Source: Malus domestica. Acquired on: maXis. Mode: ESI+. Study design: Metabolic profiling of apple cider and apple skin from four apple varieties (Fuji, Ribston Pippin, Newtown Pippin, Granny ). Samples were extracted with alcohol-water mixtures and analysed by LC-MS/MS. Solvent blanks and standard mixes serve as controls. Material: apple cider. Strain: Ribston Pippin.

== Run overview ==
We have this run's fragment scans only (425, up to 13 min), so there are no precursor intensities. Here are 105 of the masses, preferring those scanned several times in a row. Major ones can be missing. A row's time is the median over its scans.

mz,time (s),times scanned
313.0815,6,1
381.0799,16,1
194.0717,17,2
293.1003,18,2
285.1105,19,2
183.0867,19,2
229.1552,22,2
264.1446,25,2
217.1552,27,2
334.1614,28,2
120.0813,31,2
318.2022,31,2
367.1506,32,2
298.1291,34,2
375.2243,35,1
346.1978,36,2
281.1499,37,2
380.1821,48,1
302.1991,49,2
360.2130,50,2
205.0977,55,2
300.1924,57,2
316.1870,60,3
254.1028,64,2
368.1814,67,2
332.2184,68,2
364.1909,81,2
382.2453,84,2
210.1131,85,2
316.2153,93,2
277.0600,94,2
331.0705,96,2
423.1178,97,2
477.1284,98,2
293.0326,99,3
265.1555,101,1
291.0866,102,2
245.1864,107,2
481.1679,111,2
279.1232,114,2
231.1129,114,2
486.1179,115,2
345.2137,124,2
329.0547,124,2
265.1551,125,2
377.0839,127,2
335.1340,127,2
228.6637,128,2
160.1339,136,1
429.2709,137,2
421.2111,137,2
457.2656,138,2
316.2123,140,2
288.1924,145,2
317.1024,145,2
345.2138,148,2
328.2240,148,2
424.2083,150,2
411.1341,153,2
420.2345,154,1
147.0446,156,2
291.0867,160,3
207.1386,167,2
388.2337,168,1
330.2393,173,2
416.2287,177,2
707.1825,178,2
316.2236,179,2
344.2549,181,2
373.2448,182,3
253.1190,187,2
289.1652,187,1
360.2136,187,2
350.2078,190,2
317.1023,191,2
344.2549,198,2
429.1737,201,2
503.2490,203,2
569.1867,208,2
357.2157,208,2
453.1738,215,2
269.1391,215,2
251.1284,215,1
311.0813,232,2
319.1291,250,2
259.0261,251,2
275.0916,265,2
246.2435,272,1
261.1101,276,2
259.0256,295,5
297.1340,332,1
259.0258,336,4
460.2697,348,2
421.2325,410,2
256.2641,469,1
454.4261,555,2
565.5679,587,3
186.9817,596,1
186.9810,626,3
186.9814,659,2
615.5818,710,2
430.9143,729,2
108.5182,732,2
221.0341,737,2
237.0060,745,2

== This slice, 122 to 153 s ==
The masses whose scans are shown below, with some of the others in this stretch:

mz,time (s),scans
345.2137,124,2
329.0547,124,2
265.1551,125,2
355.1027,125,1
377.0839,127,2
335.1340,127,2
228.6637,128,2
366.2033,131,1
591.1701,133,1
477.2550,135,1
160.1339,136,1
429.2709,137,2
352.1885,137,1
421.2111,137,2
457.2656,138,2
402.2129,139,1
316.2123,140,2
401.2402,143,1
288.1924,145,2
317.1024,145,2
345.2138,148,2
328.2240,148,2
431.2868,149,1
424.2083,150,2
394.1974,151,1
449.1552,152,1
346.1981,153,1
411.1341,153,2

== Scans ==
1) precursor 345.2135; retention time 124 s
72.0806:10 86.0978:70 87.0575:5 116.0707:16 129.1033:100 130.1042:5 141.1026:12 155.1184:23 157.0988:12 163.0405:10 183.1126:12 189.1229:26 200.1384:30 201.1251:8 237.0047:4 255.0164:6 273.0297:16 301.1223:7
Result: C15H29N4O5+; most likely C15H28N4O5 as [M+H]+. No structure assigned. A better scan would help confirm this.
Peak formulas, by exact mass:
- 72.0806 = C4H10N+
- 116.0707 = C5H10NO2+
- 129.1033 = C6H13N2O+
- 141.1026 = C7H13N2O+
- 155.1184 = C8H15N2O+ loss of C7H14N2O4
- 163.0405 = C9H7O3+
- 183.1126 = C9H15N2O2+ loss of C6H14N2O3
- 201.1251 = C9H17N2O3+ loss of C6H12N2O2

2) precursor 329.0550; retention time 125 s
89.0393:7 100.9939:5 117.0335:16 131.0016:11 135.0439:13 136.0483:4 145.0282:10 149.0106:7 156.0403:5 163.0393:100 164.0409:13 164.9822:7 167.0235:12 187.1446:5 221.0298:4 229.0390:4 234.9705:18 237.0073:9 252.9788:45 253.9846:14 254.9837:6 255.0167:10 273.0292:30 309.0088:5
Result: Low-mass fragments fit 89.0393 C7H5+. Formula candidates: C11H13N4O6S+ 0.09. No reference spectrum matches.

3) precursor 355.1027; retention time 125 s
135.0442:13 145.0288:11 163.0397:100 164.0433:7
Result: Neutral formula C16H18O9 ([M+H]+); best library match Chlorogenic Acid, SMILES O=C(C=Cc1ccc(O)c(O)c1)OC1CC(O)(C(=O)O)CC(O)C1O. Could also be Cryptochlorogenic acid (O=C(C=Cc1ccc(O)c(O)c1)OC1C(O)CC(O)(C(=O)O)CC1O). (Organic oxygen compounds > Organooxygen compounds).
Peak formulas, by exact mass:
- 135.0442 = C8H7O2+
- 145.0288 = C9H5O2+
- 163.0397 = C9H7O3+ loss of C7H12O6

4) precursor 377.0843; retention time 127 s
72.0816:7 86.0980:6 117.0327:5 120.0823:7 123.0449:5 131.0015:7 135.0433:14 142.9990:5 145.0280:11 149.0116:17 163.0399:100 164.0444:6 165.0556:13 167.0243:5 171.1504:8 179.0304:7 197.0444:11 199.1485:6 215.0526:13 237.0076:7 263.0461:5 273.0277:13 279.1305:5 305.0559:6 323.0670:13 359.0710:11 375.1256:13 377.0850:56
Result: Elutes with scan 3, and the two masses fit one molecule, C16H18O9, as [M+H]+ there and [M+Na]+ here. Tentatively Chlorogenic Acid, O=C(C=Cc1ccc(O)c(O)c1)OC1CC(O)(C(=O)O)CC(O)C1O (C16H18O9, [M+Na]+). Class: Organooxygen compounds. A better scan would help confirm this.
Candidates for C16H18O9 [M+Na]+, with the chance of each:
- Chlorogenic Acid, O=C(C=Cc1ccc(O)c(O)c1)OC1CC(O)(C(=O)O)CC(O)C1O, p=0.69
- Cryptochlorogenic acid, O=C(C=Cc1ccc(O)c(O)c1)OC1C(O)CC(O)(C(=O)O)CC1O, p=0.05
- 1-Caffeoylquinic acid, O=C(C=Cc1ccc(O)c(O)c1)OC1(C(=O)O)CC(O)C(O)C(O)C1, p=0.03
- not listed, p=0.23
Peak formulas, by exact mass:
- 123.0449 = C7H7O2+
- 142.9990 = C5H3O5+
- 145.0280 = C9H5O2+
- 163.0399 = C9H7O3+
- 165.0556 = C9H9O3+
- 197.0444 = C9H9O5+ loss of C7H9NaO4
- 215.0526 = C7H12NaO6+ loss of C9H6O3
- 377.0850 = C16H18NaO9+ (precursor)

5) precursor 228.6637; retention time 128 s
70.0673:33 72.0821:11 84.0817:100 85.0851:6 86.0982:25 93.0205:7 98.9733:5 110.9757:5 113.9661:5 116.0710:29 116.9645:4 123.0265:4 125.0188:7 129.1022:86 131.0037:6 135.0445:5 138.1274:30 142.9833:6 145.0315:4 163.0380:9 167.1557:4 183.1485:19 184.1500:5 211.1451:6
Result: No confident formula. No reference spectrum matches.

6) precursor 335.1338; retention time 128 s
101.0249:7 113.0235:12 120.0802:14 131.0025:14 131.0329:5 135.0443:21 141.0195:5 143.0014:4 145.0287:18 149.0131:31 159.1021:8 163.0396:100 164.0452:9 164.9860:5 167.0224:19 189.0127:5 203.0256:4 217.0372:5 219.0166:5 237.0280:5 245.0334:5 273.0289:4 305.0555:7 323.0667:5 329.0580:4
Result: Low-mass fragments fit 141.0195 C6H5O4+, 113.0235 C5H5O3+. No confident formula. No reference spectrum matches.

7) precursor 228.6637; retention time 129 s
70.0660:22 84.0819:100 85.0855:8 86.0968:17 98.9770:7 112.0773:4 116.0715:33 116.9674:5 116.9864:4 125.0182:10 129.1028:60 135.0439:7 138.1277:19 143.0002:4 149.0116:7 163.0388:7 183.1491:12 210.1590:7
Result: No confident formula. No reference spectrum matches.

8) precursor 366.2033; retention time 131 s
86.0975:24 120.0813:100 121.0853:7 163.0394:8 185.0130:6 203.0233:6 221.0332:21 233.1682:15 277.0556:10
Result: C18H28N3O5+; most likely C18H27N3O5 as [M+H]+. No structure assigned. Class: Polypeptides.
Candidates for C18H27N3O5 [M+H]+, with the chance of each:
- Phe-Leu-Ser, CC(C)CC(NC(=O)C(N)Cc1ccccc1)C(=O)NC(CO)C(=O)O, p=0.07
- Phe-Ile-Ser, CCC(C)C(NC(=O)C(N)Cc1ccccc1)C(=O)NC(CO)C(=O)O, p=0.05
- not listed, p=0.88
Peak formulas, by exact mass:
- 86.0975 = C5H12N+
- 120.0813 = C8H10N+
- 163.0394 = C9H7O3+
- 221.0332 = C10H7NO5+•

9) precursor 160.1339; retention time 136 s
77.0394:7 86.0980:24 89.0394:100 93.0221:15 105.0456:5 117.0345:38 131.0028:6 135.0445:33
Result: Best ion formula, uncertain: C8H18NO2+. Much of the strong signal is not assigned to this ion.

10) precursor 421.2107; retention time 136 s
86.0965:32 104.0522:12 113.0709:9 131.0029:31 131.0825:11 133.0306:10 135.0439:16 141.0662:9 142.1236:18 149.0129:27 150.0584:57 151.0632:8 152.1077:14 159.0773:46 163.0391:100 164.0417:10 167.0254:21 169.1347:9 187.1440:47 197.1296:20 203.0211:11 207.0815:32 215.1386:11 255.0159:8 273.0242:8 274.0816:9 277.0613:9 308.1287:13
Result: C17H33N4O6S+; most likely C17H32N4O6S as [M+H]+. No structure assigned. Class: Polypeptides.
Candidates for C17H32N4O6S [M+H]+, with the chance of each:
- CSCCC(NC(=O)CNC(=O)C(NC(=O)C(N)CC(C)C)C(C)O)C(=O)O (in silico), p=0.06
- CCC(C)C(N)C(=O)NC(C(=O)NCC(=O)NC(CCSC)C(=O)O)C(C)O (in silico), p=0.04
- not listed, p=0.90
Peak formulas, by exact mass:
- 86.0965 = C5H12N+
- 113.0709 = C5H9N2O+
- 131.0825 = C5H11N2O2+
- 135.0439 = C8H7O2+
- 141.0662 = C6H9N2O2+
- 142.1236 = C8H16NO+
- 150.0584 = C5H12NO2S+
- 152.1077 = C9H14NO+
- 159.0773 = C6H11N2O3+
- 163.0391 = C9H7O3+
- 169.1347 = C9H17N2O+
- 187.1440 = C9H19N2O2+
- 197.1296 = C10H17N2O2+
- 215.1386 = C10H19N2O3+
- 277.0613 = C8H13N4O5S+ loss of C9H20O
- 308.1287 = C11H22N3O5S+ loss of C6H11NO

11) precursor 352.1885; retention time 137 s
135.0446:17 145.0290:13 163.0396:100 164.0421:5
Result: Formula candidates: C17H26N3O5+ 0.08. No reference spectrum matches.

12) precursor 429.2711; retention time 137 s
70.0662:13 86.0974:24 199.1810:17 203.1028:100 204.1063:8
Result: C20H37N4O6+; most likely C20H36N4O6 as [M+H]+. No structure assigned. Class: Polypeptides.
Peak formulas, by exact mass:
- 70.0662 = C4H8N+
- 86.0974 = C5H12N+
- 199.1810 = C11H23N2O+
- 203.1028 = C8H15N2O4+

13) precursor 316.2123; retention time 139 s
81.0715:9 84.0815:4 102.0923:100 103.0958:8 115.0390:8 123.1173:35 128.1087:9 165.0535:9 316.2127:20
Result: C16H30NO5+; most likely C16H29NO5 as [M+H]+. No structure assigned. Class: Fatty Acyls.
Candidates for C16H29NO5 [M+H]+, with the chance of each:
- COC(=O)CCC(=O)OCCN1C(C)(C)CC(O)CC1(C)C, p=0.11
- CC1(C)CC(OC(=O)CCCC(=O)O)CC(C)(C)N1CCO (in silico), p=0.03
- COC(=O)CCC(=O)OC1CC(C)(C)N(CCO)C(C)(C)C1 (in silico), p=0.03
- not listed, p=0.83
Peak formulas, by exact mass:
- 84.0815 = C5H10N+
- 102.0923 = C5H12NO+
- 115.0390 = C5H7O3+
- 123.1173 = C9H15+ loss of C7H15NO5
- 316.2127 = C16H30NO5+ (precursor)

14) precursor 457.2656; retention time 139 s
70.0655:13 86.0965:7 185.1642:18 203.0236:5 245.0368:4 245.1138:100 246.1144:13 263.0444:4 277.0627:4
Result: C21H37N4O7+; most likely C21H36N4O7 as [M+H]+. No structure assigned. Class: Polypeptides.
Peak formulas, by exact mass:
- 70.0655 = C4H8N+
- 86.0965 = C5H12N+
- 245.1138 = C10H17N2O5+

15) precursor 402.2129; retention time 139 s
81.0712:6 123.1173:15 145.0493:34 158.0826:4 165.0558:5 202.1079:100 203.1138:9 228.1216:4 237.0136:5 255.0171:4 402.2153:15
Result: C19H32NO8+; most likely C19H31NO8 as [M+H]+. No structure assigned. Class: Carboxylic acids and derivatives.
Candidates for C19H31NO8 [M+H]+, with the chance of each:
- CC1(C)CC(OC(=O)CCC(=O)O)CC(C)(C)N1CCOC(=O)CCC(=O)O (in silico), p=0.22
- not listed, p=0.78
Peak formulas, by exact mass:
- 123.1173 = C9H15+
- 145.0493 = C6H9O4+
- 158.0826 = C7H12NO3+
- 165.0558 = C9H9O3+
- 202.1079 = C9H16NO4+
- 402.2153 = C19H32NO8+ (precursor)

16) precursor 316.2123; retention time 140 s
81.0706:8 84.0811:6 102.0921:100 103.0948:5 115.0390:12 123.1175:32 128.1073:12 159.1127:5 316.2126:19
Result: C16H30NO5+; most likely C16H29NO5 as [M+H]+. No structure assigned. Class: Fatty Acyls.
Candidates for C16H29NO5 [M+H]+, with the chance of each:
- COC(=O)CCC(=O)OCCN1C(C)(C)CC(O)CC1(C)C, p=0.11
- CC1(C)CC(OC(=O)CCCC(=O)O)CC(C)(C)N1CCO (in silico), p=0.03
- COC(=O)CCC(=O)OC1CC(C)(C)N(CCO)C(C)(C)C1 (in silico), p=0.03
- not listed, p=0.83
Peak formulas, by exact mass:
- 81.0706 = C6H9+
- 84.0811 = C5H10N+
- 102.0921 = C5H12NO+
- 115.0390 = C5H7O3+
- 123.1175 = C9H15+ loss of C7H15NO5
- 128.1073 = C7H14NO+ loss of C9H16O4
- 316.2126 = C16H30NO5+ (precursor)

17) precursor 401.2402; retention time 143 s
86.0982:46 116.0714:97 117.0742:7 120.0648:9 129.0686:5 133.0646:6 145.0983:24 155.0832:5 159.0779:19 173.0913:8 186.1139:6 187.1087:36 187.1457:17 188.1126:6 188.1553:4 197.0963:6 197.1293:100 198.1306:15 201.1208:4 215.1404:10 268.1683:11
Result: C18H33N4O6+; most likely C18H32N4O6 as [M+H]+. No structure assigned. Class: Polypeptides.
Candidates for C18H32N4O6 [M+H]+, with the chance of each:
- CC(C)CC(N)C(=O)NC(C(=O)NC(C)C(=O)N1CCCC1C(=O)O)C(C)O (in silico), p=0.13
- CCC(C)C(N)C(=O)NC(C(=O)NC(C)C(=O)N1CCCC1C(=O)O)C(C)O (in silico), p=0.06
- not listed, p=0.81
Peak formulas, by exact mass:
- 116.0714 = C5H10NO2+
- 133.0646 = C9H9O+
- 145.0983 = C6H13N2O2+
- 159.0779 = C6H11N2O3+
- 186.1139 = C9H16NO3+
- 187.1087 = C8H15N2O3+
- 187.1457 = C9H19N2O2+
- 197.0963 = C14H13O+
- 197.1293 = C10H17N2O2+
- 215.1404 = C10H19N2O3+ loss of C8H14N2O3

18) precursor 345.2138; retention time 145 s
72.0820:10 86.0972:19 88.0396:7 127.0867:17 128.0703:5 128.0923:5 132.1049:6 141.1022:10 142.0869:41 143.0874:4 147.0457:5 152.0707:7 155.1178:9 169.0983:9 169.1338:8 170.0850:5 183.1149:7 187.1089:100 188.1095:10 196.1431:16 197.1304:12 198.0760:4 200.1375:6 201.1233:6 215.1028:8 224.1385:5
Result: C15H29N4O5+; most likely C15H28N4O5 as [M+H]+. No structure assigned. A better scan would help confirm this.
Candidates for C15H28N4O5 [M+H]+, with the chance of each:
- Asn-Val-Leu, CC(C)CC(NC(=O)C(NC(=O)C(N)CC(N)=O)C(C)C)C(=O)O, p=0.17
- Asn-Val-Ile, CCC(C)C(NC(=O)C(NC(=O)C(N)CC(N)=O)C(C)C)C(=O)O, p=0.05
- not listed, p=0.78
Peak formulas, by exact mass:
- 72.0820 = C4H10N+
- 86.0972 = C5H12N+
- 88.0396 = C3H6NO2+
- 127.0867 = C6H11N2O+
- 128.0703 = C6H10NO2+
- 141.1022 = C7H13N2O+
- 142.0869 = C7H12NO2+
- 152.0707 = C8H10NO2+ loss of C7H19N3O3
- 155.1178 = C8H15N2O+ loss of C7H14N2O4
- 169.0983 = C8H13N2O2+ loss of C7H16N2O3
- 169.1338 = C9H17N2O+ loss of C6H12N2O4
- 187.1089 = C8H15N2O3+ loss of C7H14N2O2
- 198.0760 = C9H12NO4+ loss of C6H17N3O
- 201.1233 = C9H17N2O3+ loss of C6H12N2O2
- 215.1028 = C9H15N2O4+ loss of C6H14N2O

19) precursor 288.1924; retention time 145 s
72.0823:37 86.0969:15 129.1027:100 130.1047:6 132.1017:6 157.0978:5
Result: C13H26N3O4+; most likely C13H25N3O4 as [M+H]+. No structure assigned. Class: Carboxylic acids and derivatives.
Candidates for C13H25N3O4 [M+H]+, with the chance of each:
- Gly-Val-Leu, CC(C)CC(NC(=O)C(NC(=O)CN)C(C)C)C(=O)O, p=0.32
- Gly-Val-Ile, CCC(C)C(NC(=O)C(NC(=O)CN)C(C)C)C(=O)O, p=0.07
- not listed, p=0.61
Peak formulas, by exact mass:
- 86.0969 = C5H12N+
- 129.1027 = C6H13N2O+ loss of C7H13NO3
- 132.1017 = C6H14NO2+ loss of C7H12N2O2
- 157.0978 = C7H13N2O2+ loss of C6H13NO2

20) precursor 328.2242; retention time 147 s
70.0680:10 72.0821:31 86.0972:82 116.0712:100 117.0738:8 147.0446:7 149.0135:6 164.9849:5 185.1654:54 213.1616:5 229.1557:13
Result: C16H30N3O4+; most likely C16H29N3O4 as [M+H]+. No structure assigned. Class: Carboxylic acids and derivatives.
Candidates for C16H29N3O4 [M+H]+, with the chance of each:
- Ile-Val-Pro, CCC(C)C(N)C(=O)NC(C(=O)N1CCCC1C(=O)O)C(C)C, p=0.10
- Val-Ile-Pro, CCC(C)C(NC(=O)C(N)C(C)C)C(=O)N1CCCC1C(=O)O, p=0.08
- Leu-Val-Pro, CC(C)CC(N)C(=O)NC(C(=O)N1CCCC1C(=O)O)C(C)C, p=0.06
- Val-Leu-Pro, CC(C)CC(NC(=O)C(N)C(C)C)C(=O)N1CCCC1C(=O)O, p=0.04
- not listed, p=0.72
Peak formulas, by exact mass:
- 86.0972 = C5H12N+
- 116.0712 = C5H10NO2+
- 147.0446 = C9H7O2+
- 185.1654 = C10H21N2O+ loss of C6H9NO3
- 213.1616 = C11H21N2O2+ loss of C5H9NO2
- 229.1557 = C11H21N2O3+ loss of C5H9NO

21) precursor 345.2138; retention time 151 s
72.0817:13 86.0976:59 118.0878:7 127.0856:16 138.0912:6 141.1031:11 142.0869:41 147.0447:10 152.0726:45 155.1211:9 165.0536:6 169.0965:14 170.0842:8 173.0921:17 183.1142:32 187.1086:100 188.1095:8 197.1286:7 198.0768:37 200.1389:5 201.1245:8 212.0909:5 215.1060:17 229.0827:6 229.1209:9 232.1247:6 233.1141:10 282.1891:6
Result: C15H29N4O5+; most likely C15H28N4O5 as [M+H]+. No structure assigned.
Peak formulas, by exact mass:
- 72.0817 = C4H10N+
- 86.0976 = C5H12N+
- 138.0912 = C8H12NO+
- 141.1031 = C7H13N2O+
- 142.0869 = C7H12NO2+
- 147.0447 = C9H7O2+
- 173.0921 = C7H13N2O3+ loss of C8H16N2O2
- 183.1142 = C9H15N2O2+ loss of C6H14N2O3
- 187.1086 = C8H15N2O3+ loss of C7H14N2O2
- 197.1286 = C10H17N2O2+ loss of C5H12N2O3
- 198.0768 = C9H12NO4+ loss of C6H17N3O
- 201.1245 = C9H17N2O3+ loss of C6H12N2O2
- 215.1060 = C12H13N3O+•
- 229.0827 = C9H13N2O5+ loss of C6H16N2
- 233.1141 = C9H17N2O5+ loss of C6H12N2

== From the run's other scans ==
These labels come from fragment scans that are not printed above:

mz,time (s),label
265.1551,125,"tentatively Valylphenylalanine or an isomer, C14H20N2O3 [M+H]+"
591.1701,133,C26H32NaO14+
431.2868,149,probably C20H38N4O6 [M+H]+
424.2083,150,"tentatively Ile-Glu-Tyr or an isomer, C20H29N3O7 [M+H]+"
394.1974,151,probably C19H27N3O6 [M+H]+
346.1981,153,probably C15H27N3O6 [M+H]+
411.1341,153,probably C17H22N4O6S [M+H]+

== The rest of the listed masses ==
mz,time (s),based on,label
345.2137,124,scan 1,probably C15H28N4O5 [M+H]+
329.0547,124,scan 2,unknown
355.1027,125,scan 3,"putatively Chlorogenic Acid or an isomer, C16H18O9 [M+H]+"
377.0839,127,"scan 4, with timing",probably [M+Na]+ of the molecule that gives 355.1027 (putatively Chlorogenic Acid or an isomer)
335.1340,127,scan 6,unknown
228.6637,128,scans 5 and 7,unknown
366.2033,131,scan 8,probably C18H27N3O5 [M+H]+
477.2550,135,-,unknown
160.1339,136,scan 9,tentatively C8H18NO2+ (the spectrum may be mixed)
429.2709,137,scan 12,probably C20H36N4O6 [M+H]+
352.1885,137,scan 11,unknown
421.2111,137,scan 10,probably C17H32N4O6S [M+H]+
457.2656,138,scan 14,probably C21H36N4O7 [M+H]+
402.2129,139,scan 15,probably C19H31NO8 [M+H]+
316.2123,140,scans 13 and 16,probably C16H29NO5 [M+H]+
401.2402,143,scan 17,probably C18H32N4O6 [M+H]+
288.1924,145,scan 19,probably C13H25N3O4 [M+H]+
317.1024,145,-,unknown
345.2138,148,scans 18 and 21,probably C15H28N4O5 [M+H]+
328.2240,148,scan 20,probably C16H29N3O4 [M+H]+
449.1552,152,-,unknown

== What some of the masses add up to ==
- At 125 s, 2 masses probably come from one molecule, putatively Chlorogenic Acid or an isomer (C16H18O9): 355.1027 [M+H]+ and 377.0839 [M+Na]+.